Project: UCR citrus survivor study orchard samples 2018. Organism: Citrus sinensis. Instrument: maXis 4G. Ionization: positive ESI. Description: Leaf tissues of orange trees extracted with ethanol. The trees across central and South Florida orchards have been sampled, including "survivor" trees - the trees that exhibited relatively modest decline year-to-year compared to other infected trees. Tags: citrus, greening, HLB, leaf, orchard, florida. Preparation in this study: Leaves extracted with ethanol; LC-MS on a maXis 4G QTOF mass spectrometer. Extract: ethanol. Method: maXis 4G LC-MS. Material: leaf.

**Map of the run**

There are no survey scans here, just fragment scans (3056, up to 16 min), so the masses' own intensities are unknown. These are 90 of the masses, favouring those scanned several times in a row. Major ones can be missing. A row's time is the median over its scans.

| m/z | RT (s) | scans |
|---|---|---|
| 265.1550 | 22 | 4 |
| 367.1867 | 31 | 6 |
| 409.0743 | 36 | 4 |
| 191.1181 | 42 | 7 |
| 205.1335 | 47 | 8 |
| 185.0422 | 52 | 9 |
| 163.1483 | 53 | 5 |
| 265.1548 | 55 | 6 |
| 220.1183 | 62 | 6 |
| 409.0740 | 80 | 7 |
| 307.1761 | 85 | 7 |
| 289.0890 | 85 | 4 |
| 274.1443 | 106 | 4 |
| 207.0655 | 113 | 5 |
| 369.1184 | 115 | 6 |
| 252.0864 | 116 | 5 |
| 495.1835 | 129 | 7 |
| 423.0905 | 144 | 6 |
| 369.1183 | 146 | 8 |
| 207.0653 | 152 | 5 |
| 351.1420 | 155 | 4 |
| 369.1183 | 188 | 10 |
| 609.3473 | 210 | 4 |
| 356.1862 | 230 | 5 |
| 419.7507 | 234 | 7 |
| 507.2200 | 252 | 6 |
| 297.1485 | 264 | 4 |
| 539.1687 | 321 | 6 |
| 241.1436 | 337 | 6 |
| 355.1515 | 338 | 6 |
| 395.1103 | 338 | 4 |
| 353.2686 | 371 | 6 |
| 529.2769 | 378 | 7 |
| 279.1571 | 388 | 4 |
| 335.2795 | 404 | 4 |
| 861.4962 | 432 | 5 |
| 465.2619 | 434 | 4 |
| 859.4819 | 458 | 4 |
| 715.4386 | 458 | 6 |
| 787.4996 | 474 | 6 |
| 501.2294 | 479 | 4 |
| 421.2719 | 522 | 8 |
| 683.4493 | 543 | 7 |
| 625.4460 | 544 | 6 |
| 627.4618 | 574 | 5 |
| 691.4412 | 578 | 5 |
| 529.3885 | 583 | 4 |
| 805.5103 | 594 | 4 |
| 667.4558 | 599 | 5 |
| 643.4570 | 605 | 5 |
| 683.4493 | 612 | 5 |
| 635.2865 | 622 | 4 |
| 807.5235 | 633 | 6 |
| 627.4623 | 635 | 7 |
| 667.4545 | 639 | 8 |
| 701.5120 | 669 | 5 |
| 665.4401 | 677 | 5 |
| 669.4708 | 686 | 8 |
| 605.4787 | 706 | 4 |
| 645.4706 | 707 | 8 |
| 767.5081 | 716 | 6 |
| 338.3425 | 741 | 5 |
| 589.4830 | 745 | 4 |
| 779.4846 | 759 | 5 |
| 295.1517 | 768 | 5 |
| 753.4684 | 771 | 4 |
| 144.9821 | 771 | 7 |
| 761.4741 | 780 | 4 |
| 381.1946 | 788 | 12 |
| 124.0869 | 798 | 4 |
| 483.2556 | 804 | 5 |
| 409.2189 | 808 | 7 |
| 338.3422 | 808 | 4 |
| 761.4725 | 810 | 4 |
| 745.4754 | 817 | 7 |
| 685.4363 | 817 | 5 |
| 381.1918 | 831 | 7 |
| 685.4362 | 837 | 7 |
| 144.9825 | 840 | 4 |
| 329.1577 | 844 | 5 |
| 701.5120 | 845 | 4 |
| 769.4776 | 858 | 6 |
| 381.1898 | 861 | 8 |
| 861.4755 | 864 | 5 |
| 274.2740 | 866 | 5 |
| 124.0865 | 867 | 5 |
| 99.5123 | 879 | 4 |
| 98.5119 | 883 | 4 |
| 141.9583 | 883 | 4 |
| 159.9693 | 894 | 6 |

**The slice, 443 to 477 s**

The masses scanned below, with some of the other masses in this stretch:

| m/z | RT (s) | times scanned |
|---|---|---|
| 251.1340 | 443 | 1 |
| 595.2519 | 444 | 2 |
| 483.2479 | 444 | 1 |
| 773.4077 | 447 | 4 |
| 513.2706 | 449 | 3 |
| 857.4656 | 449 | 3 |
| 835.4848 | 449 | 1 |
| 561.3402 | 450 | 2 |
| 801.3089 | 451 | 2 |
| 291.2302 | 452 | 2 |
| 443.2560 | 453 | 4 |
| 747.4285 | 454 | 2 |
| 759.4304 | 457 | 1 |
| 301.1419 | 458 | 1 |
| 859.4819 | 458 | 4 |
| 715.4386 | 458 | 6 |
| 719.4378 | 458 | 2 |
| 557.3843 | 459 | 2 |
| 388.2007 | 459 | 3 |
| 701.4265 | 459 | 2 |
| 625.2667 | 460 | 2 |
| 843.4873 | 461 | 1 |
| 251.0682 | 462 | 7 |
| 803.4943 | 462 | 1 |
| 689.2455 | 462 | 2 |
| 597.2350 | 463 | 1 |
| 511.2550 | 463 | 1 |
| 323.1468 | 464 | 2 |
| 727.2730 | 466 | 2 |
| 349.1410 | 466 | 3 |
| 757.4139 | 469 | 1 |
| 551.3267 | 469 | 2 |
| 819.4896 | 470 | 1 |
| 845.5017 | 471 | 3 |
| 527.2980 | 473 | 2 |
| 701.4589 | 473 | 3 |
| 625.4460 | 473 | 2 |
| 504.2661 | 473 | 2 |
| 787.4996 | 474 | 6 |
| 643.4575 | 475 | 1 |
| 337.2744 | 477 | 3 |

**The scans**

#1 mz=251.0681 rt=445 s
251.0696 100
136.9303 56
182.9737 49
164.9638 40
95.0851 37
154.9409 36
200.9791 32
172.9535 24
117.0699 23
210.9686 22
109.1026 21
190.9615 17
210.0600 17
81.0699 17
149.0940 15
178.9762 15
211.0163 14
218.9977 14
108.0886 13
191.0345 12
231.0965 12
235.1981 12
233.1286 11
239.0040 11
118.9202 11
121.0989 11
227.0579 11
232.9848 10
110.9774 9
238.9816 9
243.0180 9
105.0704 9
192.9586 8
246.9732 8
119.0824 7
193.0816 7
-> By mass alone: 117.0699 C9H9+, 105.0704 C8H9+, 95.0851 C7H11+, 81.0699 C6H9+. No formula scored well. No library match.

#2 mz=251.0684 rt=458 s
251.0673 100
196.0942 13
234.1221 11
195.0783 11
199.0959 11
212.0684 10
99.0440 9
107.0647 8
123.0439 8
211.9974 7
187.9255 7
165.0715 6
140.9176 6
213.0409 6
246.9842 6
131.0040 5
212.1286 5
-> Composition C14H12NaO3+; not identified further. Another ion of the same compound would help confirm this.

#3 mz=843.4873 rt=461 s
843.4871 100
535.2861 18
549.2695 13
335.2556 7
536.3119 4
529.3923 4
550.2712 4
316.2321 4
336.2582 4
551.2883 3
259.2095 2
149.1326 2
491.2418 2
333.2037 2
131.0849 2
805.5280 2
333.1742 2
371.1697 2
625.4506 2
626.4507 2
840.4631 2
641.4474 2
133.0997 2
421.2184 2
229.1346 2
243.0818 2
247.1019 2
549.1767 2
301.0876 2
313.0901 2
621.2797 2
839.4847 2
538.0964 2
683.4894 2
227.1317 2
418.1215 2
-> By mass alone: 149.1326 C11H17+, 131.0849 C10H11+. No formula scored well. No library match.

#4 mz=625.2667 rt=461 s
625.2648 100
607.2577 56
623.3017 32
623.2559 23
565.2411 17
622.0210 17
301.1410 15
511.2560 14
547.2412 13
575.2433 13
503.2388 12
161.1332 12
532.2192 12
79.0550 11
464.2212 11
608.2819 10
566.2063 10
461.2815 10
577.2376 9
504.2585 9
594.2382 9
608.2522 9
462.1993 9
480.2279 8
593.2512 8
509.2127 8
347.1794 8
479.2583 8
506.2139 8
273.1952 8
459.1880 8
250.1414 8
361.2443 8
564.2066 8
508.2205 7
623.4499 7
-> Ion formula probably C35H37N4O7+.
Assigned peaks: 79.0550 C6H7+ | 161.1332 C12H17+ | 273.1952 C17H25N2O+ | 301.1410 C13H21N2O6+ | 464.2212 C31H30NO3+ | 479.2583 C33H35O3+ | 480.2279 C30H30N3O3+ | 503.2388 C29H33N3O5+• | 506.2139 C27H30N4O6+• | 509.2127 C27H31N3O7+• | 532.2192 C30H32N2O7+• | 547.2412 C31H35N2O7+ (loss of C4H2N2) | 565.2411 C33H33N4O5+ (loss of C2H4O2) | 566.2063 C33H30N2O7+• | 607.2577 C35H35N4O6+ (loss of H2O) | 625.2648 C35H37N4O7+ precursor

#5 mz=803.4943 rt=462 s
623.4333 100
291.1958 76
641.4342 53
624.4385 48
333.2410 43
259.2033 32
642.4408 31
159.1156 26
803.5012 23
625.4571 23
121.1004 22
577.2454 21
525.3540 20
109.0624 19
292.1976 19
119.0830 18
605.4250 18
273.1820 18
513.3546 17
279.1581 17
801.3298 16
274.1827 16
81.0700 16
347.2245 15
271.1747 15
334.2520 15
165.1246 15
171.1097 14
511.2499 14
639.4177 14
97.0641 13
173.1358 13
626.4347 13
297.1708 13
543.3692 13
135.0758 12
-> Neutral losses: C6H12O6 to 623.4333. By mass alone: 121.1004 C9H13+, 81.0700 C6H9+. No formula scored well. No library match.

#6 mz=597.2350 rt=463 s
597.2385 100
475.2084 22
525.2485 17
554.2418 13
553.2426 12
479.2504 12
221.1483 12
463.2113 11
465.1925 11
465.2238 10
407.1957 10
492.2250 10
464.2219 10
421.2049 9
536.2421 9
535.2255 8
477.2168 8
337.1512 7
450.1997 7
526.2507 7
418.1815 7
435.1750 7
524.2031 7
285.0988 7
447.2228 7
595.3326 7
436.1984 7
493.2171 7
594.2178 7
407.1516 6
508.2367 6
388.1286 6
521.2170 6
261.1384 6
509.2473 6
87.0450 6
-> Neutral losses: CO2 to 553.2426, C5H8O4 to 465.1925, C6H8O6 to 421.2049. No formula scored well. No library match.

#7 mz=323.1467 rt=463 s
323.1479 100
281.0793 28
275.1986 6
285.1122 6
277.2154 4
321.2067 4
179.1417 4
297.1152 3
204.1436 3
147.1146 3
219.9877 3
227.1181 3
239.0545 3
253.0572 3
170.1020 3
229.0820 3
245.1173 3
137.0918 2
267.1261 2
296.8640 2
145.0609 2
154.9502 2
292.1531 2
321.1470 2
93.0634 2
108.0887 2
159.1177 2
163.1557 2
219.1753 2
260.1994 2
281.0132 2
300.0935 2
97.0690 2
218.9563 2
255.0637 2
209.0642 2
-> Neutral losses: C6H8O6 to 147.1146. By mass alone: 163.1557 C6H19N4O+, 145.0609 C5H9N2O3+. No formula scored well. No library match.

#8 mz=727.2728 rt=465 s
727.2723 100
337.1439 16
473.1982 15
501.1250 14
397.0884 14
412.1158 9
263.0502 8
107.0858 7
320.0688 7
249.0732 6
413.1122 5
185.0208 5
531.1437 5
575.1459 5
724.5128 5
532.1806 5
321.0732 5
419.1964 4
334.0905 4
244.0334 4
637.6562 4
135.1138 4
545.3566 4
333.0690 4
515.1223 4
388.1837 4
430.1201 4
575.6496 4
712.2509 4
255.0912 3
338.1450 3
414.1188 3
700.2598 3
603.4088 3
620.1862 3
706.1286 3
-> Neutral losses: HCN to 700.2598. By mass alone: 107.0858 C8H11+. No formula scored well. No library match.

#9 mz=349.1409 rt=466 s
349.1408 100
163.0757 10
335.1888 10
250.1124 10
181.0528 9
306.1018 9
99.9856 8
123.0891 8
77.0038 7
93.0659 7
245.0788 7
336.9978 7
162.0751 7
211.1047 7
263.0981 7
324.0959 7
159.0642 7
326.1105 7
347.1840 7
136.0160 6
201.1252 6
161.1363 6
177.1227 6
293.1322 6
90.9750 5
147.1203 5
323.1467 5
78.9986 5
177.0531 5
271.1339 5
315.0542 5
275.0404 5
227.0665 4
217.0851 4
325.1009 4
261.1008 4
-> Ion formula probably C20H22NaO4+. A better scan would help confirm this.

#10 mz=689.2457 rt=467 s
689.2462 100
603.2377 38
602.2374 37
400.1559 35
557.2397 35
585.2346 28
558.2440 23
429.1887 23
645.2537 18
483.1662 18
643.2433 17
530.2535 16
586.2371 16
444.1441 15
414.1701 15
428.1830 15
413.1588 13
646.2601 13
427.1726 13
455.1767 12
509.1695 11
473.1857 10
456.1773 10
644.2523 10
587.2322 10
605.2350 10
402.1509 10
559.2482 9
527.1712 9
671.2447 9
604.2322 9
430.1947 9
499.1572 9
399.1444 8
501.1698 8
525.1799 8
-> Neutral losses: CO2 to 645.2537. No formula scored well. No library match.

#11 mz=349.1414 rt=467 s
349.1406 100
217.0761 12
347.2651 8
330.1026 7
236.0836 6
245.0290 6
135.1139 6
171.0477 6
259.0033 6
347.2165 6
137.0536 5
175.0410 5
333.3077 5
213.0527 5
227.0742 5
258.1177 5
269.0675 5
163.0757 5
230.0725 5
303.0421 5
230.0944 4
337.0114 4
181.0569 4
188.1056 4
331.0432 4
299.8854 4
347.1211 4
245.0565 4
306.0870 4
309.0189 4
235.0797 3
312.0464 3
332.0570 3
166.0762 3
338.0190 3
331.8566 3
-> Ion formula probably C20H22NaO4+. A better scan would help confirm this.

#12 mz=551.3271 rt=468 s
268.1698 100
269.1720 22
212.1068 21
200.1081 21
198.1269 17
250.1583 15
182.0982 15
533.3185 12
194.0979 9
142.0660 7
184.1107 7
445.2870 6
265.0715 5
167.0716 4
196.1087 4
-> Neutral losses: H2O to 533.3185. By mass alone: 142.0660 C10H8N+. No formula scored well. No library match.

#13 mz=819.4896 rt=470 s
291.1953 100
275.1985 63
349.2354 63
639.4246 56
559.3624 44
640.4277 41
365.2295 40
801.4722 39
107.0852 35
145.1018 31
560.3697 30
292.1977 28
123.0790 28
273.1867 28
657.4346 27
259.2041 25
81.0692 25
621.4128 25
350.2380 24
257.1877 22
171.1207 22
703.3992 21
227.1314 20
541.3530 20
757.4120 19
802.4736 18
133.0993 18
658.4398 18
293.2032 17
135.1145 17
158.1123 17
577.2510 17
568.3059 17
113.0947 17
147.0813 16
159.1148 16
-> C45H71O13+; most likely C45H70O13 as [M+H]+. No structure assigned.

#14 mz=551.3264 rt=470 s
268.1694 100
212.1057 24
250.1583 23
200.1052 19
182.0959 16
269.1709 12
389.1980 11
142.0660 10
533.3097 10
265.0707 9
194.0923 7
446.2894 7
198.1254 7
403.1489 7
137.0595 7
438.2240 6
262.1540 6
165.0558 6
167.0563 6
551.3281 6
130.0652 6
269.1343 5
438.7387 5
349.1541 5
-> By mass alone: 142.0660 C10H8N+, 130.0652 C9H8N+. No formula scored well. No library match.

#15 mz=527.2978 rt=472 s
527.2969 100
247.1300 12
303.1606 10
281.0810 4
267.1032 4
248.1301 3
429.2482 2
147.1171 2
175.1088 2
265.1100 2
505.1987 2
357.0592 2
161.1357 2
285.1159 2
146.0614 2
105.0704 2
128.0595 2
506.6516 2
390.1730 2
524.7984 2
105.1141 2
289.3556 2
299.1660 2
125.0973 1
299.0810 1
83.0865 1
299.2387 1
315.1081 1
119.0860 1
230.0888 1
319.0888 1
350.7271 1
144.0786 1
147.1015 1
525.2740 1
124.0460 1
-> By mass alone: 147.1171 C11H15+, 119.0860 C9H11+, 105.1141 C3H13N4+, 105.0704 C8H9+. No formula scored well. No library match.

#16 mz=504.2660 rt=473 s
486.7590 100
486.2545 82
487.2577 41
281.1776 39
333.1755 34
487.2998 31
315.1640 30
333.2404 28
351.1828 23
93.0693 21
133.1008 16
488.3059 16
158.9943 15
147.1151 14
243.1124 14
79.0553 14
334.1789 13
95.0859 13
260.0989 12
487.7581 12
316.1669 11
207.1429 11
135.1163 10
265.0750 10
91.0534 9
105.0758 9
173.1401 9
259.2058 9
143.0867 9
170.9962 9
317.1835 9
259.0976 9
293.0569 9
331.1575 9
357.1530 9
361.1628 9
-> Neutral losses: H2O to 486.2545. By mass alone: 135.1163 C10H15+, 133.1008 C10H13+, 95.0859 C7H11+, 93.0693 C7H9+, 91.0534 C7H7+. No formula scored well. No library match.

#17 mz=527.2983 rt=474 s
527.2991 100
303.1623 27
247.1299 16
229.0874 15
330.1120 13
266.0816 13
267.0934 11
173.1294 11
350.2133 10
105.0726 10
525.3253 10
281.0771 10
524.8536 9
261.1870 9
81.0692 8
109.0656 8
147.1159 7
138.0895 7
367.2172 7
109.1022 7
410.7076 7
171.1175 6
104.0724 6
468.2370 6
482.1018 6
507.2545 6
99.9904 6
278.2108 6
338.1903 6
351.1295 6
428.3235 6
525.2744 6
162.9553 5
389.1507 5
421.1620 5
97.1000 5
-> By mass alone: 171.1175 C13H15+, 147.1159 C11H15+, 109.0656 C7H9O+, 81.0692 C6H9+. No formula scored well. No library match.

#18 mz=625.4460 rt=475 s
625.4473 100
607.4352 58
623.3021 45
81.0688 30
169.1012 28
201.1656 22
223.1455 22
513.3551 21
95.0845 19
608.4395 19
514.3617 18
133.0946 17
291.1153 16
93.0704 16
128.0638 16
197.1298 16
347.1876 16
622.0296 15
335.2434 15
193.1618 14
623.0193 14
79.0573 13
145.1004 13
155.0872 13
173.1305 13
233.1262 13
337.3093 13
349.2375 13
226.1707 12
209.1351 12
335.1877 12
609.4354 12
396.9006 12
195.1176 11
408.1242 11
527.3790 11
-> Ion formula probably C39H61O6+.

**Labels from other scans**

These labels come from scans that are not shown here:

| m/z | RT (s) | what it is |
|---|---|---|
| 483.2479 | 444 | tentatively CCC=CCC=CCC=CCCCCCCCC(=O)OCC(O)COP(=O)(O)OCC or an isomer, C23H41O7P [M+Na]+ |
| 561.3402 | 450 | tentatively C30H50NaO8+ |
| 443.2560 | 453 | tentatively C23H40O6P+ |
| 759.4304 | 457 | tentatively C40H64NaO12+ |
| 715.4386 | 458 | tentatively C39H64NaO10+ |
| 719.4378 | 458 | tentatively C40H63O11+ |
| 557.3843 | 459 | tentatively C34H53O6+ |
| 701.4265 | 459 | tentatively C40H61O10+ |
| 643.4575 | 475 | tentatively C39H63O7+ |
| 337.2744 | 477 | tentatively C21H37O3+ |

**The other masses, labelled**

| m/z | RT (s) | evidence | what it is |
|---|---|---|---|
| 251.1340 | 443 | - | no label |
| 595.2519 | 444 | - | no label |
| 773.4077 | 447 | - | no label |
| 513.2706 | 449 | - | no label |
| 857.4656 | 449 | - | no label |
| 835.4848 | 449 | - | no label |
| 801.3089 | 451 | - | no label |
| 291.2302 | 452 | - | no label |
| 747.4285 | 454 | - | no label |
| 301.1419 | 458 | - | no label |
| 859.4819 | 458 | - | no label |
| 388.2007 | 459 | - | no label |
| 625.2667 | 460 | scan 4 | tentatively C35H37N4O7+ |
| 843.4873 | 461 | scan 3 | no label |
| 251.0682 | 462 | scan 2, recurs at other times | probably C14H12NaO3+ (perhaps background, or a peak's tail) |
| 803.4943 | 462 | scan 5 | no label |
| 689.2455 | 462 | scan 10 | no label |
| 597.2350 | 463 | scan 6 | no label |
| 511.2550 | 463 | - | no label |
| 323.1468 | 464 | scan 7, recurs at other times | no label (perhaps background, or a peak's tail) |
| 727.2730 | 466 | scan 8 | no label |
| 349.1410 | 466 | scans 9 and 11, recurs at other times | tentatively C20H22NaO4+ (perhaps background, or a peak's tail) |
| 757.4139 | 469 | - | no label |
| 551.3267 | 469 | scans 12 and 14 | no label |
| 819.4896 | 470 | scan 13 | probably C45H70O13 [M+H]+ |
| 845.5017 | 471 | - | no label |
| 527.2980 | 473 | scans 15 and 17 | no label |
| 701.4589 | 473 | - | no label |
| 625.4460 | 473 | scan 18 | tentatively C39H61O6+ |
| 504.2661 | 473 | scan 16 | no label |
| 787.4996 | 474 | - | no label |